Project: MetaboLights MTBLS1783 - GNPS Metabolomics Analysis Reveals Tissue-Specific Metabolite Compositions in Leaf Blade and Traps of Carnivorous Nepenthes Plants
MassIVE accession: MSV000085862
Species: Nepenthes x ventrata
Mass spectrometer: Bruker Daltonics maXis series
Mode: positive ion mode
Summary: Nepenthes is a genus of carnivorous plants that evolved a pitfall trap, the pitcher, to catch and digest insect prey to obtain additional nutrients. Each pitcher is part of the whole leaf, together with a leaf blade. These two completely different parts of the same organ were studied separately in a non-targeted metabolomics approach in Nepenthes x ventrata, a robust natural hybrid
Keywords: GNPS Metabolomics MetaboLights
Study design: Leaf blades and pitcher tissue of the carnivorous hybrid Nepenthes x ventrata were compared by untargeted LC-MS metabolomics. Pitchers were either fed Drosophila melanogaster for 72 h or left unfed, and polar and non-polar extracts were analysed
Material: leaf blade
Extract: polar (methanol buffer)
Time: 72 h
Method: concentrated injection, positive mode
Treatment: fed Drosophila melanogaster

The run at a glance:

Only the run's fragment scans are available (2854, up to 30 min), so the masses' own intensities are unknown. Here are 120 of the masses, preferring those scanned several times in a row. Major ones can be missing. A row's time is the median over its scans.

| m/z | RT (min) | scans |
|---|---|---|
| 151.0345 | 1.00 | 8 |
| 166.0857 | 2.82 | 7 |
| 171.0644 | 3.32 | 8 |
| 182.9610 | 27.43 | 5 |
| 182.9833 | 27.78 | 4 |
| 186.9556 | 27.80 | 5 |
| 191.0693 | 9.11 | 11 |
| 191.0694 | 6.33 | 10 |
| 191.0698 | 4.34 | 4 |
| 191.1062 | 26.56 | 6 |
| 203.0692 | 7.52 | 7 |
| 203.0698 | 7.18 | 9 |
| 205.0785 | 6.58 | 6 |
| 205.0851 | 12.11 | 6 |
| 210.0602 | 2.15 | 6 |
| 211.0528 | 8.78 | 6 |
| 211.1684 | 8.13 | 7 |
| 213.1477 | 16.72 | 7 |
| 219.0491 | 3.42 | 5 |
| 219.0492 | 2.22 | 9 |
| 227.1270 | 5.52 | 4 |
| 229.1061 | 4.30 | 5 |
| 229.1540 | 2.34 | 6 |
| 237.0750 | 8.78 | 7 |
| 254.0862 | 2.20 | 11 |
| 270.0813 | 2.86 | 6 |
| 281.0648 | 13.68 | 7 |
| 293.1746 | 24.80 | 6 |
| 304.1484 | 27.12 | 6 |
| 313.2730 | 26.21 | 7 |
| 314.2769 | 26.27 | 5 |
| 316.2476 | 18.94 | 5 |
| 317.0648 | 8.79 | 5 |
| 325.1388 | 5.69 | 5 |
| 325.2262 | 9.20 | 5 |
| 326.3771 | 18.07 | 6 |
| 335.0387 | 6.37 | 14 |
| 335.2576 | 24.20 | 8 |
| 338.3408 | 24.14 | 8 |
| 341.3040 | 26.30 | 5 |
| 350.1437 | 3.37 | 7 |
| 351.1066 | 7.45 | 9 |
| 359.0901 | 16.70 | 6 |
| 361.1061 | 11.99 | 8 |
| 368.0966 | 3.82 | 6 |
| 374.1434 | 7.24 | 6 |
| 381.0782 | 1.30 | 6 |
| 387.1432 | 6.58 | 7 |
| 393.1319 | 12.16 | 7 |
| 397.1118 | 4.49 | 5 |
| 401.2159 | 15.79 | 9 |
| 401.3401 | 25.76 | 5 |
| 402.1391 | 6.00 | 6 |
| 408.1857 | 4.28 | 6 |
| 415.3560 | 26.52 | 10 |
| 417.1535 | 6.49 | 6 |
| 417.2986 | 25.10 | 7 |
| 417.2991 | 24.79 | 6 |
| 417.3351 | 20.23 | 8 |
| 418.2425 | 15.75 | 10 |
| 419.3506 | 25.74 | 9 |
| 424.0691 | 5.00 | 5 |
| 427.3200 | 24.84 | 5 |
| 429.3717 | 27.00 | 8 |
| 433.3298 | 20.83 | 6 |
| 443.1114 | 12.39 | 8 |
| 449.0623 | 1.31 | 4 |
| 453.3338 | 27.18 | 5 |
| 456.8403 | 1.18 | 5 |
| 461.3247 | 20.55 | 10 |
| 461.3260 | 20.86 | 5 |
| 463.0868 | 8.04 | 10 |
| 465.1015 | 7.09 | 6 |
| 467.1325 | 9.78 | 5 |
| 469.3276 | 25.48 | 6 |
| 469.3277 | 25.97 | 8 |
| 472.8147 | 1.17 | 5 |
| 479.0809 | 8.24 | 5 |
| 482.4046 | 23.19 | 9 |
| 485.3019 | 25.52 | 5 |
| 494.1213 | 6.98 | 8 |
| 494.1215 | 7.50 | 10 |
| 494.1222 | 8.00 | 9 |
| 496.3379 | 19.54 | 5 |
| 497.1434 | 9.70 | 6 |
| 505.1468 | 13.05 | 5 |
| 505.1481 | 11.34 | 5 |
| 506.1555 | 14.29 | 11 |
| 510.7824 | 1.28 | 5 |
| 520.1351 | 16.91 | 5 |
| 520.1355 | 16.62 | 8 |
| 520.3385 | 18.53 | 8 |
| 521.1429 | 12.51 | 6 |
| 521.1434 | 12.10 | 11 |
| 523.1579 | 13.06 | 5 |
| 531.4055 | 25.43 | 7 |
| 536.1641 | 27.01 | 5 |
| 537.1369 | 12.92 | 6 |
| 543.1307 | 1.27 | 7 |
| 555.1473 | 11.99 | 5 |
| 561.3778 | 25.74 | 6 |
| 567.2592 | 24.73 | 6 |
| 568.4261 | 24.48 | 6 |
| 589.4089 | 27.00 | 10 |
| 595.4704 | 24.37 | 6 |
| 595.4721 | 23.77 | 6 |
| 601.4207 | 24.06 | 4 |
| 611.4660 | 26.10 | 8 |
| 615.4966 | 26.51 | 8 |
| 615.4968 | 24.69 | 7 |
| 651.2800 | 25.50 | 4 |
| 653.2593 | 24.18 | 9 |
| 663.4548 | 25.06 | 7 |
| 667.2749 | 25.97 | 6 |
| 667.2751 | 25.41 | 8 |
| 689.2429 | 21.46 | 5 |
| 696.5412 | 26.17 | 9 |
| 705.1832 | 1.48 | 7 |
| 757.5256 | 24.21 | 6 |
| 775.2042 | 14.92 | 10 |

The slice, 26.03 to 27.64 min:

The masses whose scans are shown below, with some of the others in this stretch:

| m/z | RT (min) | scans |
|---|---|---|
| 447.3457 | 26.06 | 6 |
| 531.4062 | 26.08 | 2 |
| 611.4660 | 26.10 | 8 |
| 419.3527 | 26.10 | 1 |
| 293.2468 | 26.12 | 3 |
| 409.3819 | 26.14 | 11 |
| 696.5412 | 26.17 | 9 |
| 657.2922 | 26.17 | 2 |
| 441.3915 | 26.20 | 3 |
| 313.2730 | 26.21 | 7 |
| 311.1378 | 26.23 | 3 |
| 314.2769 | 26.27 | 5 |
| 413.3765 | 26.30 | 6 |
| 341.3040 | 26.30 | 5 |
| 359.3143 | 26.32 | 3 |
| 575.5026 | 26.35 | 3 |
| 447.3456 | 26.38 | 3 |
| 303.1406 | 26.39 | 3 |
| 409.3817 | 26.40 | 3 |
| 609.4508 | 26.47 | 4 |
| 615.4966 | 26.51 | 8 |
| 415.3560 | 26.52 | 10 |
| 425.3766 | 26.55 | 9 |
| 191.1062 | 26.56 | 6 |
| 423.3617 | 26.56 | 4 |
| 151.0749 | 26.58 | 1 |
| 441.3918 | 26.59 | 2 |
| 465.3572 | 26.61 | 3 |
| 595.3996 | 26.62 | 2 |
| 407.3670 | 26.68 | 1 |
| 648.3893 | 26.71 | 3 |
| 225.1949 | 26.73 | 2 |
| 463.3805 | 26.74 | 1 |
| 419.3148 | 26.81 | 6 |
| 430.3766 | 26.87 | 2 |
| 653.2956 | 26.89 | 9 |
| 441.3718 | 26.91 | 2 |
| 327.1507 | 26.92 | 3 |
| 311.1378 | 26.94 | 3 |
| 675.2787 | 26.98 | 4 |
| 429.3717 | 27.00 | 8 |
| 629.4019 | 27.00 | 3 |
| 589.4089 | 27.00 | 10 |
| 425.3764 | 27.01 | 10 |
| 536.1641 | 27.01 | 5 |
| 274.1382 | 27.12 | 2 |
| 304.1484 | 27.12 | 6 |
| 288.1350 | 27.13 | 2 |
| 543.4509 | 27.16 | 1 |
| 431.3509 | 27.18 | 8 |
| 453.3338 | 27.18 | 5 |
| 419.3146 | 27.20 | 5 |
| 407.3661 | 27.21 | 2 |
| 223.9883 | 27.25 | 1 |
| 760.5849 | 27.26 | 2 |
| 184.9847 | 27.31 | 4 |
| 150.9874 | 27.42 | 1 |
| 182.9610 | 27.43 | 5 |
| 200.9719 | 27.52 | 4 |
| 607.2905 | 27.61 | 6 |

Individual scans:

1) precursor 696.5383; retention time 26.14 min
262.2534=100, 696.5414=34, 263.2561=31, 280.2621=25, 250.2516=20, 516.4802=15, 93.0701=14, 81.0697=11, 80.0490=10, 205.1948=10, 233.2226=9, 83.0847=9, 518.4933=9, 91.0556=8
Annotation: Likely formula C40H73NO8 ([M+H]+, ion C40H74NO8+). Likely class: Sphingolipids.
Annotated peaks:
80.0490 C5H6N+
81.0697 C6H9+
83.0847 C6H11+
93.0701 C7H9+
205.1948 C15H25+
250.2516 C17H32N+
262.2534 C18H32N+
280.2621 C18H34NO+
518.4933 C34H64NO2+
696.5414 C40H74NO8+ precursor

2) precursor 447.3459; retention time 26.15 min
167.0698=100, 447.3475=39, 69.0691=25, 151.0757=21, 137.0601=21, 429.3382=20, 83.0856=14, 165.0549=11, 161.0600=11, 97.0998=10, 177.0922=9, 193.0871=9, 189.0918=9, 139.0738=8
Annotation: Composition C28H47O4+; not identified further.
Annotated peaks:
69.0691 C5H9+
83.0856 C6H11+
137.0601 C8H9O2+
151.0757 C9H11O2+
161.0600 C10H9O2+
165.0549 C9H9O3+
167.0698 C9H11O3+
447.3475 C28H47O4+ precursor

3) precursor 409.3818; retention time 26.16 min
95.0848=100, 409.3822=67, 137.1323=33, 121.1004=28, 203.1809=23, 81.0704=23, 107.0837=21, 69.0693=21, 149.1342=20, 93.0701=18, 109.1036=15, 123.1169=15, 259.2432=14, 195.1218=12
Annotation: Composition C30H49+; not identified further.
Annotated peaks:
69.0693 C5H9+
81.0704 C6H9+
93.0701 C7H9+
95.0848 C7H11+
121.1004 C9H13+
123.1169 C9H15+
137.1323 C10H17+
409.3822 C30H49+ precursor

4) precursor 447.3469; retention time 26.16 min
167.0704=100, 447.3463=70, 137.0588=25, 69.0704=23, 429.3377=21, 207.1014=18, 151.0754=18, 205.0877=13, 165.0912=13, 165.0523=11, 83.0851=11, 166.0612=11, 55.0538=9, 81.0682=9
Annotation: Composition C28H47O4+; not identified further.
Annotated peaks:
55.0538 C4H7+
69.0704 C5H9+
83.0851 C6H11+
137.0588 C8H9O2+
151.0754 C9H11O2+
165.0912 C10H13O2+
166.0612 C9H10O3+•
167.0704 C9H11O3+
207.1014 C12H15O3+
429.3377 C28H45O3+
447.3463 C28H47O4+ precursor

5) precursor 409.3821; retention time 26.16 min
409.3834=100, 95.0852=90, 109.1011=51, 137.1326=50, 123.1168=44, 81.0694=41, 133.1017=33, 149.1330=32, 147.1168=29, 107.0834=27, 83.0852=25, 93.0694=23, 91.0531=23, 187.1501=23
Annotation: Composition C30H49+; not identified further.
Annotated peaks:
81.0694 C6H9+
83.0852 C6H11+
91.0531 C7H7+
93.0694 C7H9+
95.0852 C7H11+
109.1011 C8H13+
123.1168 C9H15+
133.1017 C10H13+
137.1326 C10H17+
147.1168 C11H15+
149.1330 C11H17+
409.3834 C30H49+ precursor

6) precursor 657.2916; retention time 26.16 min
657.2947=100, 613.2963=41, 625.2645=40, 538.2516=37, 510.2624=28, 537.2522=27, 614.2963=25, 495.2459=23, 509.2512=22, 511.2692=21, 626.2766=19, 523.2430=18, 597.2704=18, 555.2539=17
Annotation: Precursor loses CH4O to 625.2645, C2H4O2 to 597.2704.

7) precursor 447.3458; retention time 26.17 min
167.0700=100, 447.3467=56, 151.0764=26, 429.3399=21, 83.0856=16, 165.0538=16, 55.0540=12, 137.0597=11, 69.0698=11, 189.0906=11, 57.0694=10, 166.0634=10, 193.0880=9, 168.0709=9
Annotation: Composition C28H47O4+; not identified further.
Annotated peaks:
55.0540 C4H7+
57.0694 C4H9+
69.0698 C5H9+
83.0856 C6H11+
137.0597 C8H9O2+
165.0538 C9H9O3+
167.0700 C9H11O3+
189.0906 C12H13O2+
447.3467 C28H47O4+ precursor

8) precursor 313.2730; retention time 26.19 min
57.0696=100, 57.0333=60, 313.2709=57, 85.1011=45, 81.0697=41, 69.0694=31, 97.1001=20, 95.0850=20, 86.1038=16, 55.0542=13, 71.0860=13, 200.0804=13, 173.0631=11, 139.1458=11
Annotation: Composition C19H37O3+; not identified further.
Annotated peaks:
55.0542 C4H7+
57.0333 C3H5O+
57.0696 C4H9+
69.0694 C5H9+
71.0860 C5H11+
81.0697 C6H9+
85.1011 C6H13+
95.0850 C7H11+
97.1001 C7H13+
313.2709 C19H37O3+ precursor

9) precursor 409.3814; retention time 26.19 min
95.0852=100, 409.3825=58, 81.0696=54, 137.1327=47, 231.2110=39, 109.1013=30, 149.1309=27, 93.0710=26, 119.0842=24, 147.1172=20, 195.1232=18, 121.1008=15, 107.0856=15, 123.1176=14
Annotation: Composition C30H49+; not identified further.
Annotated peaks:
81.0696 C6H9+
95.0852 C7H11+
107.0856 C8H11+
109.1013 C8H13+
121.1008 C9H13+
137.1327 C10H17+
147.1172 C11H15+
231.2110 C17H27+
409.3825 C30H49+ precursor

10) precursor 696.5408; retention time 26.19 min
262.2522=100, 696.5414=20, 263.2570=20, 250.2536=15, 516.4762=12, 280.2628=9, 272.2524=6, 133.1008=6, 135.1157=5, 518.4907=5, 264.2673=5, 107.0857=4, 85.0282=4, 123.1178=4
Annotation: Likely formula C40H73NO8 ([M+H]+, ion C40H74NO8+).
Annotated peaks:
85.0282 C4H5O2+
107.0857 C8H11+
133.1008 C10H13+
135.1157 C10H15+
250.2536 C17H32N+
262.2522 C18H32N+
264.2673 C18H34N+
280.2628 C18H34NO+
516.4762 C34H62NO2+
518.4907 C34H64NO2+
696.5414 C40H74NO8+ precursor

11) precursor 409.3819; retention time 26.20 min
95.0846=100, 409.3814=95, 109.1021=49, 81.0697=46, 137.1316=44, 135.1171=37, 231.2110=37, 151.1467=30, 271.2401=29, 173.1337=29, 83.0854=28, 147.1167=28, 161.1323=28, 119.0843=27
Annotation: Composition C30H49+; not identified further.
Annotated peaks:
81.0697 C6H9+
83.0854 C6H11+
95.0846 C7H11+
119.0843 C9H11+
135.1171 C10H15+
137.1316 C10H17+
147.1167 C11H15+
161.1323 C12H17+
231.2110 C17H27+
271.2401 C20H31+
409.3814 C30H49+ precursor

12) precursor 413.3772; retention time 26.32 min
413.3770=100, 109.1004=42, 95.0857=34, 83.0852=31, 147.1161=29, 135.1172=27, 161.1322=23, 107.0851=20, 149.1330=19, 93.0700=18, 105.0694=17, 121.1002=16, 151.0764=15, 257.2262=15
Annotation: Composition C29H49O+; not identified further.
Annotated peaks:
83.0852 C6H11+
93.0700 C7H9+
95.0857 C7H11+
105.0694 C8H9+
107.0851 C8H11+
109.1004 C8H13+
121.1002 C9H13+
135.1172 C10H15+
147.1161 C11H15+
149.1330 C11H17+
161.1322 C12H17+
257.2262 C19H29+
413.3770 C29H49O+ precursor

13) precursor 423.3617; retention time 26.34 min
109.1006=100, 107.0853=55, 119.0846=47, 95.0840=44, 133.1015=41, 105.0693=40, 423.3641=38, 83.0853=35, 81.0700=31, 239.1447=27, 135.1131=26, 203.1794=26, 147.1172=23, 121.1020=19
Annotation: Composition C30H47O+; not identified further. Likely class: Prenol lipids.
Annotated peaks:
81.0700 C6H9+
83.0853 C6H11+
105.0693 C8H9+
107.0853 C8H11+
109.1006 C8H13+
119.0846 C9H11+
133.1015 C10H13+
147.1172 C11H15+
203.1794 C15H23+
423.3641 C30H47O+ precursor

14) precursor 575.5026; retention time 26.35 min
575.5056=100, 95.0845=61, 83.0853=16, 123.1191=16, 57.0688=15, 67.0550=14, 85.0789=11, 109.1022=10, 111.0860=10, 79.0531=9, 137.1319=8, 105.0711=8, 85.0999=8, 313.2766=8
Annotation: Composition C37H67O4+; not identified further.
Annotated peaks:
57.0688 C4H9+
67.0550 C5H7+
79.0531 C6H7+
83.0853 C6H11+
95.0845 C7H11+
137.1319 C10H17+
575.5056 C37H67O4+ precursor

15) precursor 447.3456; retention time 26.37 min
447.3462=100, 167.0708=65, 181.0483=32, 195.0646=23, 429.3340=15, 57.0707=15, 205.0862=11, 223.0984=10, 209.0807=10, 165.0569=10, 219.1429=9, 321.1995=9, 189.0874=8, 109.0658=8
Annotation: Composition C28H47O4+; not identified further.
Chance of each structure for C28H46O4 [M+H]+:
0.31 Cc1c(O)cc2c(c1C(=O)O)OC(C)(CCCC(C)CCCC(C)CCCC(C)C)CC2
0.69 none of these
Annotated peaks:
57.0707 C4H9+
167.0708 C9H11O3+
181.0483 C9H9O4+
195.0646 C10H11O4+
205.0862 C12H13O3+
209.0807 C11H13O4+
429.3340 C28H45O3+
447.3462 C28H47O4+ precursor

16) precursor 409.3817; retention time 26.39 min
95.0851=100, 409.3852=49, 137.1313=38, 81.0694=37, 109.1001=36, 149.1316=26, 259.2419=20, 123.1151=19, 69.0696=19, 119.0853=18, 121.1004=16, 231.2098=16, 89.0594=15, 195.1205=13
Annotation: Composition C30H49+; not identified further.
Annotated peaks:
69.0696 C5H9+
81.0694 C6H9+
95.0851 C7H11+
109.1001 C8H13+
119.0853 C9H11+
121.1004 C9H13+
137.1313 C10H17+
149.1316 C11H17+
231.2098 C17H27+
259.2419 C19H31+
409.3852 C30H49+ precursor

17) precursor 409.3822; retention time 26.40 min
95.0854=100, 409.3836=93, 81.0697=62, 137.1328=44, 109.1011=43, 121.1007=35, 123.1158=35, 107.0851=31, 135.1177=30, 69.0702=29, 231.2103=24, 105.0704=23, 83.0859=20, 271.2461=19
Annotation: Composition C30H49+; not identified further.
Annotated peaks:
69.0702 C5H9+
81.0697 C6H9+
83.0859 C6H11+
95.0854 C7H11+
105.0704 C8H9+
107.0851 C8H11+
109.1011 C8H13+
121.1007 C9H13+
123.1158 C9H15+
137.1328 C10H17+
231.2103 C17H27+
409.3836 C30H49+ precursor

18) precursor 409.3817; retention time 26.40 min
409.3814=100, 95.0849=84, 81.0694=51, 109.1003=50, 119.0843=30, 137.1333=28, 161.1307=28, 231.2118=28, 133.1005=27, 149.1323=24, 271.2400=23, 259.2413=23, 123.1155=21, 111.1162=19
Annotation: Composition C30H49+; not identified further.
Annotated peaks:
81.0694 C6H9+
95.0849 C7H11+
109.1003 C8H13+
111.1162 C8H15+
119.0843 C9H11+
133.1005 C10H13+
149.1323 C11H17+
259.2413 C19H31+
271.2400 C20H31+
409.3814 C30H49+ precursor

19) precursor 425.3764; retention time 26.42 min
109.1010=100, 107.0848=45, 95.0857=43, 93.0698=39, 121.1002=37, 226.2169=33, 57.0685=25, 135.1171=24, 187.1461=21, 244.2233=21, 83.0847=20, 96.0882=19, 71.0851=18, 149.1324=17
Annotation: Composition C30H49O+; not identified further.
Annotated peaks:
71.0851 C5H11+
83.0847 C6H11+
93.0698 C7H9+
95.0857 C7H11+
107.0848 C8H11+
109.1010 C8H13+
121.1002 C9H13+
135.1171 C10H15+
149.1324 C11H17+

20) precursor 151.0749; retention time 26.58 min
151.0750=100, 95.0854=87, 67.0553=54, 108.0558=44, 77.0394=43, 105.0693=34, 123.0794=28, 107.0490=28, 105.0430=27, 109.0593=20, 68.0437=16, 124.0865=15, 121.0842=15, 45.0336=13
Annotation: Composition C9H11O2+; not identified further.
Chance of each structure for C9H10O2 [M+H]+:
0.23 2-Ethyl-4-(2-furanyl)-2-propenal, CCC(C=O)=Cc1ccco1
0.07 5-ethyl-3-methylcyclohexa-3,5-diene-1,2-dione, CCC1=CC(=O)C(=O)C(C)=C1
0.06 2-(furan-3-ylmethylidene)butanal, CCC(C=O)=Cc1ccoc1
0.64 none of these
Annotated peaks:
45.0336 C2H5O+
77.0394 C6H5+
95.0854 C7H11+
105.0693 C8H9+
107.0490 C7H7O+
108.0558 C7H8O+•
123.0794 C8H11O+
151.0750 C9H11O2+ precursor

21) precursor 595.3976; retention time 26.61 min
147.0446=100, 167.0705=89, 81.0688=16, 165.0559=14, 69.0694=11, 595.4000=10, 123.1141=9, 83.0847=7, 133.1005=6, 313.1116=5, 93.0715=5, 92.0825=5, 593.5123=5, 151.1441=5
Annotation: Small ions: 133.1005 C10H13+, 83.0847 C6H11+, 81.0688 C6H9+, 69.0694 C5H9+.

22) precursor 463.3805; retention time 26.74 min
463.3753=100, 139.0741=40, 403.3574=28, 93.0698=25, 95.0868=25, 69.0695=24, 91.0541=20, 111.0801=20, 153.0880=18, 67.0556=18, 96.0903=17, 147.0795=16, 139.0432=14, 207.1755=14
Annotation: Small ions: 93.0698 C7H9+, 91.0541 C7H7+, 69.0695 C5H9+. Often a marker: 91.0541 (benzyl or tropylium); isomers are possible.

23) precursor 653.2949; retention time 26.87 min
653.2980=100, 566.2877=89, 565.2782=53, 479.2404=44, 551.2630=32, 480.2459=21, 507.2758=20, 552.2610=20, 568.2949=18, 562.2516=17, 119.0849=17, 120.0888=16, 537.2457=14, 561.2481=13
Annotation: Ion formula probably C37H41N4O7+.
Annotated peaks:
119.0849 C9H11+
551.2630 C33H35N4O4+
552.2610 C34H36N2O5+•
561.2481 C34H33N4O4+
562.2516 C31H36N3O7+
565.2782 C34H37N4O4+
653.2980 C37H41N4O7+ precursor

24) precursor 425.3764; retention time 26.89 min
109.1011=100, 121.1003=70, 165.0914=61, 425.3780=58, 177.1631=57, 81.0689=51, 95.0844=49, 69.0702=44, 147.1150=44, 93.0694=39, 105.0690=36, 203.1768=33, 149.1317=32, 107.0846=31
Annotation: Composition C30H49O+; not identified further.
Annotated peaks:
69.0702 C5H9+
81.0689 C6H9+
93.0694 C7H9+
95.0844 C7H11+
105.0690 C8H9+
107.0846 C8H11+
109.1011 C8H13+
121.1003 C9H13+
149.1317 C11H17+
177.1631 C13H21+
425.3780 C30H49O+ precursor

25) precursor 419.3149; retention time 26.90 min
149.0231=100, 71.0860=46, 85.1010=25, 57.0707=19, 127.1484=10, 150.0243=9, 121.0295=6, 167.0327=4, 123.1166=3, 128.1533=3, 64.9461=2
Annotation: Best formula C26H42O4 as [M+H]+; not identified further.
Annotated peaks:
57.0707 C4H9+
71.0860 C5H11+
85.1010 C6H13+
127.1484 C9H19+
149.0231 C8H5O3+
167.0327 C8H7O4+

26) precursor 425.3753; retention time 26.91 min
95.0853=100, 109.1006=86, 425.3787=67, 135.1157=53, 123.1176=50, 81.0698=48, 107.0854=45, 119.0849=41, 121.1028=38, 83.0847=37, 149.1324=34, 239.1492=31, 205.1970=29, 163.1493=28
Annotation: Composition C30H49O+; not identified further.
Annotated peaks:
81.0698 C6H9+
83.0847 C6H11+
95.0853 C7H11+
107.0854 C8H11+
109.1006 C8H13+
119.0849 C9H11+
135.1157 C10H15+
149.1324 C11H17+
425.3787 C30H49O+ precursor

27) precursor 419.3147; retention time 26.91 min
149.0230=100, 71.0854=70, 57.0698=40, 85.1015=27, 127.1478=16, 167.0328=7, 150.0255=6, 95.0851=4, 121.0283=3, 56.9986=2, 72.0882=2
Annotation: Level 2: Diisononyl phthalate | C26H42O4 | [M+H]+ | O(CCCCCCC(C)C)C(=O)c1ccccc1C(=O)OCCCCCCC(C)C Ambiguous: Maxacalcitol (C=C1C(=CC=C2CCCC3(C)C2CCC3C(C)OCCC(C)(C)O)CC(O)CC1O) fits too.
Annotated peaks:
57.0698 C4H9+
71.0854 C5H11+
85.1015 C6H13+
121.0283 C7H5O2+
149.0230 C8H5O3+

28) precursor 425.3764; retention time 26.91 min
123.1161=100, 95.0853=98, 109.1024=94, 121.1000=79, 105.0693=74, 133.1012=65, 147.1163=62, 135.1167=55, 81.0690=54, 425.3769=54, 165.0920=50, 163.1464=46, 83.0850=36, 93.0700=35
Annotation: Composition C30H49O+; not identified further.
Chance of each structure:
0.15 Lupenone, C=C(C)C1CCC2(C)CCC3(C)C(CCC4C5(C)CCC(=O)C(C)(C)C5CCC43C)C12 as [M+H]+
0.10 Protopanaxadiol, CC(C)=CCCC(C)(O)C1CCC2(C)C1C(O)CC1C3(C)CCC(O)C(C)(C)C3CCC12C as [M+H-2H2O]+
0.03 taraxerone, CC1(C)CCC2(C)CC=C3C(C)(CCC4C3(C)CCC3C(C)(C)C(=O)CCC34C)C2C1 as [M+H]+
0.72 none of these
Annotated peaks:
81.0690 C6H9+
83.0850 C6H11+
93.0700 C7H9+
95.0853 C7H11+
105.0693 C8H9+
121.1000 C9H13+
123.1161 C9H15+
133.1012 C10H13+
135.1167 C10H15+
147.1163 C11H15+
425.3769 C30H49O+ precursor

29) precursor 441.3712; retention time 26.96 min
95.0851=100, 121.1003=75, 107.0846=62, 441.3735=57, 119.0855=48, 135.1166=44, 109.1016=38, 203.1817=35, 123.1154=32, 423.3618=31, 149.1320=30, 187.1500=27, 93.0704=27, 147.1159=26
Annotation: Composition C30H49O2+; not identified further.
Annotated peaks:
93.0704 C7H9+
95.0851 C7H11+
107.0846 C8H11+
109.1016 C8H13+
119.0855 C9H11+
121.1003 C9H13+
135.1166 C10H15+
147.1159 C11H15+
149.1320 C11H17+
423.3618 C30H47O+
441.3735 C30H49O2+ precursor

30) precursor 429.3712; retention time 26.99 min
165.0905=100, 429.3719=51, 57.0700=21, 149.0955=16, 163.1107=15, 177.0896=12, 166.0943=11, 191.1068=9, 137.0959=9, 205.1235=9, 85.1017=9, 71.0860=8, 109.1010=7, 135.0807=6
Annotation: Composition C29H49O2+; not identified further. Likely class: Prenol lipids.
Chance of each structure for C29H48O2 [M+H]+:
0.26 Cc1c(C)c2c(c(C)c1O)CCC(C)(C=CCC(C)CCCC(C)CCCC(C)C)O2
0.74 none of these
Annotated peaks:
57.0700 C4H9+
71.0860 C5H11+
85.1017 C6H13+
109.1010 C8H13+
135.0807 C9H11O+
137.0959 C9H13O+
149.0955 C10H13O+
163.1107 C11H15O+
165.0905 C10H13O2+
177.0896 C11H13O2+
191.1068 C12H15O2+
429.3719 C29H49O2+ precursor

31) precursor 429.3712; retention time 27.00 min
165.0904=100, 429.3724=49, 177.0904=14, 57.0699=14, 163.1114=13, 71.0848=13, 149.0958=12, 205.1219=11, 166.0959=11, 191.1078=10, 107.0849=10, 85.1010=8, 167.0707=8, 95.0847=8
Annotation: Composition C29H49O2+; not identified further. Likely class: Prenol lipids.
Chance of each structure:
0.12 Cc1c(C)c2c(c(C)c1O)C=CC(C)(CCCC(C)CCCC(C)CCCC(C)C)O2 as [M+H]+
0.09 Tocopherylquinone, CC1=C(C)C(=O)C(CCC(C)(O)CCCC(C)CCCC(C)CCCC(C)C)=C(C)C1=O as [M+H-H2O]+
0.04 Cc1c(C)c2c(c(C)c1O)CCC(C)(CCCC(C)CCCC(C)CCCC(C)(C)O)O2 as [M+H-H2O]+
0.03 13-hydroxy-alpha-tocopherol, Cc1c(C)c2c(c(C)c1O)CCC(C)(CCCC(C)CCCC(C)CCCC(C)CO)O2 as [M+H-H2O]+
0.72 none of these
Annotated peaks:
57.0699 C4H9+
71.0848 C5H11+
85.1010 C6H13+
95.0847 C7H11+
107.0849 C8H11+
149.0958 C10H13O+
163.1114 C11H15O+
165.0904 C10H13O2+
177.0904 C11H13O2+
205.1219 C13H17O2+
429.3724 C29H49O2+ precursor

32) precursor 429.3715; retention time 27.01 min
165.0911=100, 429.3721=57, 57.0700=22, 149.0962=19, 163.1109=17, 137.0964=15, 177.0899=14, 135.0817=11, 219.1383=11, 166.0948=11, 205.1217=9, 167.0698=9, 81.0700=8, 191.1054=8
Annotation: Ion formula probably C29H49O2+.
Annotated peaks:
57.0700 C4H9+
81.0700 C6H9+
137.0964 C9H13O+
149.0962 C10H13O+
163.1109 C11H15O+
165.0911 C10H13O2+
177.0899 C11H13O2+
191.1054 C12H15O2+
205.1217 C13H17O2+
219.1383 C14H19O2+
429.3721 C29H49O2+ precursor

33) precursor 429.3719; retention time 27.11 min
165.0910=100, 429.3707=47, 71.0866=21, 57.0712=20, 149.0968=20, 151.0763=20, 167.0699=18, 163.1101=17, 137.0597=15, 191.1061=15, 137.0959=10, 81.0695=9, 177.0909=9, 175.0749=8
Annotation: Composition C29H49O2+; not identified further.
Annotated peaks:
81.0695 C6H9+
137.0597 C8H9O2+
137.0959 C9H13O+
165.0910 C10H13O2+
175.0749 C11H11O2+
177.0909 C11H13O2+
191.1061 C12H15O2+
429.3707 C29H49O2+ precursor

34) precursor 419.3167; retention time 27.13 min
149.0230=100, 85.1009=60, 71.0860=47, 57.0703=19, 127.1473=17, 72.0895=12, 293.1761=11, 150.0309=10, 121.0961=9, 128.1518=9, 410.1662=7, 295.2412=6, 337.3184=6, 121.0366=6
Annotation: Formula C26H42O4, ion [M+H]+. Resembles Diisononyl phthalate (CC(C)CCCCCCOC(=O)c1ccccc1C(=O)OCCCCCCC(C)C) but not peak for peak; possibly an isomer. Alternative with the same formula: Maxacalcitol (C=C1C(=CC=C2CCCC3(C)C2CCC3C(C)OCCC(C)(C)O)CC(O)CC1O).
Annotated peaks:
57.0703 C4H9+
71.0860 C5H11+
85.1009 C6H13+
149.0230 C8H5O3+

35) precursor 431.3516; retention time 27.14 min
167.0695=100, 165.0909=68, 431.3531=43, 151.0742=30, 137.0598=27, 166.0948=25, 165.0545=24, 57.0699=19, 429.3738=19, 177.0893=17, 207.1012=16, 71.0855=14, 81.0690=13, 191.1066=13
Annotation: Ion formula probably C28H47O3+.
Annotated peaks:
57.0699 C4H9+
71.0855 C5H11+
81.0690 C6H9+
137.0598 C8H9O2+
151.0742 C9H11O2+
165.0545 C9H9O3+
165.0909 C10H13O2+
167.0695 C9H11O3+
191.1066 C12H15O2+
207.1012 C12H15O3+
431.3531 C28H47O3+ precursor

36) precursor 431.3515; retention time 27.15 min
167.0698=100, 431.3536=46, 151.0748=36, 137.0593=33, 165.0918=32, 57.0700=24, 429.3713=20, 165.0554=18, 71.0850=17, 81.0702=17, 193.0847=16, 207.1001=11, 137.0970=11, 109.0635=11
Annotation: Ion formula probably C28H47O3+.
Annotated peaks:
57.0700 C4H9+
71.0850 C5H11+
81.0702 C6H9+
137.0593 C8H9O2+
151.0748 C9H11O2+
167.0698 C9H11O3+
193.0847 C11H13O3+
207.1001 C12H15O3+
431.3536 C28H47O3+ precursor

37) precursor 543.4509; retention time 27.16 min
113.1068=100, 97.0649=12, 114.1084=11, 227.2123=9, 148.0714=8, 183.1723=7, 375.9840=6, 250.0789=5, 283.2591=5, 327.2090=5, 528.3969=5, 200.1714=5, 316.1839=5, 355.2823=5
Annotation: Small ions: 113.1068 C6H13N2+, 97.0649 C6H9O+.

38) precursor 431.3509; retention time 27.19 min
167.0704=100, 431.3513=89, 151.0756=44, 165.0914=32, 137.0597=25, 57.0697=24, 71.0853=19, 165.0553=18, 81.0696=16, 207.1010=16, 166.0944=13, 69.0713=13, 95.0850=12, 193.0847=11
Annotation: Ion formula probably C28H47O3+.
Annotated peaks:
57.0697 C4H9+
71.0853 C5H11+
81.0696 C6H9+
95.0850 C7H11+
137.0597 C8H9O2+
151.0756 C9H11O2+
165.0914 C10H13O2+
167.0704 C9H11O3+
193.0847 C11H13O3+
207.1010 C12H15O3+
431.3513 C28H47O3+ precursor

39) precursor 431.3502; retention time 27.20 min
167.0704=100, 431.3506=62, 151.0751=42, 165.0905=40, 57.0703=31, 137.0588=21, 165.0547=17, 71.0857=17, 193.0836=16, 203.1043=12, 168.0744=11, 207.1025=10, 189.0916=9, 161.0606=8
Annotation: Composition C28H47O3+; not identified further.
Annotated peaks:
57.0703 C4H9+
71.0857 C5H11+
137.0588 C8H9O2+
151.0751 C9H11O2+
165.0547 C9H9O3+
165.0905 C10H13O2+
167.0704 C9H11O3+
189.0916 C12H13O2+
431.3506 C28H47O3+ precursor

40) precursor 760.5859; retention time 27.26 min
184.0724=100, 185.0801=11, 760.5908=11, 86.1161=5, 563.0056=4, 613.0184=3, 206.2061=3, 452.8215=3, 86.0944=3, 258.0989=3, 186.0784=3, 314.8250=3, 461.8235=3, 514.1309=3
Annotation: Fragments are those of a phosphatidylcholine. Mass fits PC 34:1, C42H82NO8P, as [M+H]+. Sum composition; the individual chains are not resolved.
Annotated peaks:
184.0724 C5H15NO4P+
185.0801 C9H13O4+
760.5908 C42H83NO8P+ precursor

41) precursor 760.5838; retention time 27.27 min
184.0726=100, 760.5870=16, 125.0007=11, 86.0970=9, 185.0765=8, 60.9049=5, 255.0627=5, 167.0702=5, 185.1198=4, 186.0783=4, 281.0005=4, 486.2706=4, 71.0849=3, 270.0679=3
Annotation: [M+H]+ of PC 34:1, C42H82NO8P (rule-based lipid annotation). Only the total of carbons and double bonds is known.
Annotated peaks:
86.0970 C5H12N+
167.0702 C9H11O3+
184.0726 C5H15NO4P+
255.0627 C8H16O7P+
760.5870 C42H83NO8P+ precursor

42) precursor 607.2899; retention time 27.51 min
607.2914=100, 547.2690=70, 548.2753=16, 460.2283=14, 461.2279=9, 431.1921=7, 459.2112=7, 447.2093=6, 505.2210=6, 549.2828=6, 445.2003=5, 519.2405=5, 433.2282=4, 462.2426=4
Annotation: Likely formula C36H38N4O5 ([M+H]+, ion C36H39N4O5+).
Chance of each structure for C36H38N4O5 [M+H]+:
0.06 CCC1=C(C)C2=NC1=CC1=NC3=C(CC(=O)C3=C1C)C1=NC(=CC3=NC(=C2)C(C(C)OC(C)=O)=C3C)C(C)C1CCC(=O)OC (in silico)
0.03 C=CC1=C(C)c2cc3nc(c4c5[nH]c(cc6[nH]c(cc1n2)c(C)c6CC)c(C)c5C(=O)OC(=O)C4)C(CCCOC(C)=O)C3C
0.03 CCC1=C(C)C2=NC1=CC1=NC3=C(CC(=O)C3=C1C)C1=NC(=C(C)C3=NC(=C2)C(CCC(=O)O)=C3C)C(C)C1CCC(=O)OC (in silico)
0.88 none of these
Annotated peaks:
433.2282 C30H29N2O+
460.2283 C32H30NO2+
461.2279 C27H31N3O4+•
462.2426 C32H32NO2+
505.2210 C31H29N4O3+
519.2405 C32H31N4O3+
547.2690 C34H35N4O3+
549.2828 C34H37N4O3+
607.2914 C36H39N4O5+ precursor

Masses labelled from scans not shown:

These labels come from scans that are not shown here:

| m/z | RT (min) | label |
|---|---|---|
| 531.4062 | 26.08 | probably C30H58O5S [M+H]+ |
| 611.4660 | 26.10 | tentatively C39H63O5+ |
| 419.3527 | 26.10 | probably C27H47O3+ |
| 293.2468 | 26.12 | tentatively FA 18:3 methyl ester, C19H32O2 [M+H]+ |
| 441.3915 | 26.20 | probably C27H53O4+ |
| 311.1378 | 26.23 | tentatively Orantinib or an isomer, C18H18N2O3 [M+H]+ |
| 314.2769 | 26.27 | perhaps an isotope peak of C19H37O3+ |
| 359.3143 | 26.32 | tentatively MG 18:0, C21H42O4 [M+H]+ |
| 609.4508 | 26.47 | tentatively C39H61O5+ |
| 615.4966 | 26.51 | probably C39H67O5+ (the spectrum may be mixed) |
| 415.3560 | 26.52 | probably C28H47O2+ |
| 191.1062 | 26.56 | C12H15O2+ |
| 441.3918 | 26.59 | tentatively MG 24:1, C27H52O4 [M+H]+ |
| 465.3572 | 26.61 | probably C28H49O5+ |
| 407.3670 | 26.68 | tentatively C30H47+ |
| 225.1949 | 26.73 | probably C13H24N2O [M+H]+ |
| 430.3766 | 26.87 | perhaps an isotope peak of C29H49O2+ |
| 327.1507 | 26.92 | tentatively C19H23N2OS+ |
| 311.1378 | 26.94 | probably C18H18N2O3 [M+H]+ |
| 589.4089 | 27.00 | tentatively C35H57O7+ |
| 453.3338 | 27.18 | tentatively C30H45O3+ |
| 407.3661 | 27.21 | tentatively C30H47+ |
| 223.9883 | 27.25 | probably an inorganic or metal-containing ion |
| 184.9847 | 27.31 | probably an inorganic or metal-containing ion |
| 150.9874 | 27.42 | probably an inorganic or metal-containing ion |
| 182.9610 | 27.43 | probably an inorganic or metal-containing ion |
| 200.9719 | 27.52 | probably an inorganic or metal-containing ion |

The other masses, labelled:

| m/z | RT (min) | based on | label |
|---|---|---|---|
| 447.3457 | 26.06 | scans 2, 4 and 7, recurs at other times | C28H47O4+ (perhaps background, or a peak's tail) |
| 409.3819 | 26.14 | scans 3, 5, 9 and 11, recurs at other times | C30H49+ (perhaps background, or a peak's tail) |
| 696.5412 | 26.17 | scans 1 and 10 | probably C40H73NO8 [M+H]+ |
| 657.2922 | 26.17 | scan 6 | unknown |
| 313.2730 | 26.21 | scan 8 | C19H37O3+ |
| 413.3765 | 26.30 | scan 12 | C29H49O+ |
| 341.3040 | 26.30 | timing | probably [M+H-H2O]+ of the molecule that gives 359.3143 (tentatively MG 18:0) |
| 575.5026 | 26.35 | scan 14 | C37H67O4+ |
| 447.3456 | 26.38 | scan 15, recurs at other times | C28H47O4+ (perhaps background, or a peak's tail) |
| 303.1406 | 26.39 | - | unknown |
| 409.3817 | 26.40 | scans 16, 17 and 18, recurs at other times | C30H49+ (perhaps background, or a peak's tail) |
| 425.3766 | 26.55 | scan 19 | C30H49O+ |
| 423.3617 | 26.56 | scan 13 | C30H47O+ |
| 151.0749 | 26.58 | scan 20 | C9H11O2+ |
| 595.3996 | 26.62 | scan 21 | unknown |
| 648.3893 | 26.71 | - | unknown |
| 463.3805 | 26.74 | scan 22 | unknown |
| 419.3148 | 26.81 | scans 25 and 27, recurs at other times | putatively Diisononyl phthalate or an isomer, C26H42O4 [M+H]+, usually a lab contaminant (perhaps background, or a peak's tail) |
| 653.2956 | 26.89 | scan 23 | tentatively C37H41N4O7+ |
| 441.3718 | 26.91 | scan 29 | C30H49O2+ |
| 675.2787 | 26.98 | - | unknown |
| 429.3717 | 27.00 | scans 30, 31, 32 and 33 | C29H49O2+ |
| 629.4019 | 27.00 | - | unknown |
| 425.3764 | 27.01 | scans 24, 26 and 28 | C30H49O+ |
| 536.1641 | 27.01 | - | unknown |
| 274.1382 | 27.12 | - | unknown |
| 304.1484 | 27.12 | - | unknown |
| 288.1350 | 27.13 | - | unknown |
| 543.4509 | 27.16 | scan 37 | unknown |
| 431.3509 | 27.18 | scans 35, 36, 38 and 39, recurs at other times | tentatively C28H47O3+ (perhaps background, or a peak's tail) |
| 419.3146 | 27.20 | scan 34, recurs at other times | tentatively Diisononyl phthalate or an isomer, C26H42O4 [M+H]+, usually a lab contaminant (perhaps background, or a peak's tail) |
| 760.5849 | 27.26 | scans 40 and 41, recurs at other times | PC 34:1, C42H82NO8P [M+H]+ (perhaps background, or a peak's tail) |
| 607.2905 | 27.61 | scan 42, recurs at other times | probably C36H38N4O5 [M+H]+ (perhaps background, or a peak's tail) |

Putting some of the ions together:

- At 26.32 min, 2 masses probably come from one molecule, tentatively MG 18:0 (C21H42O4): 359.3143 [M+H]+ and 341.3040 [M+H-H2O]+.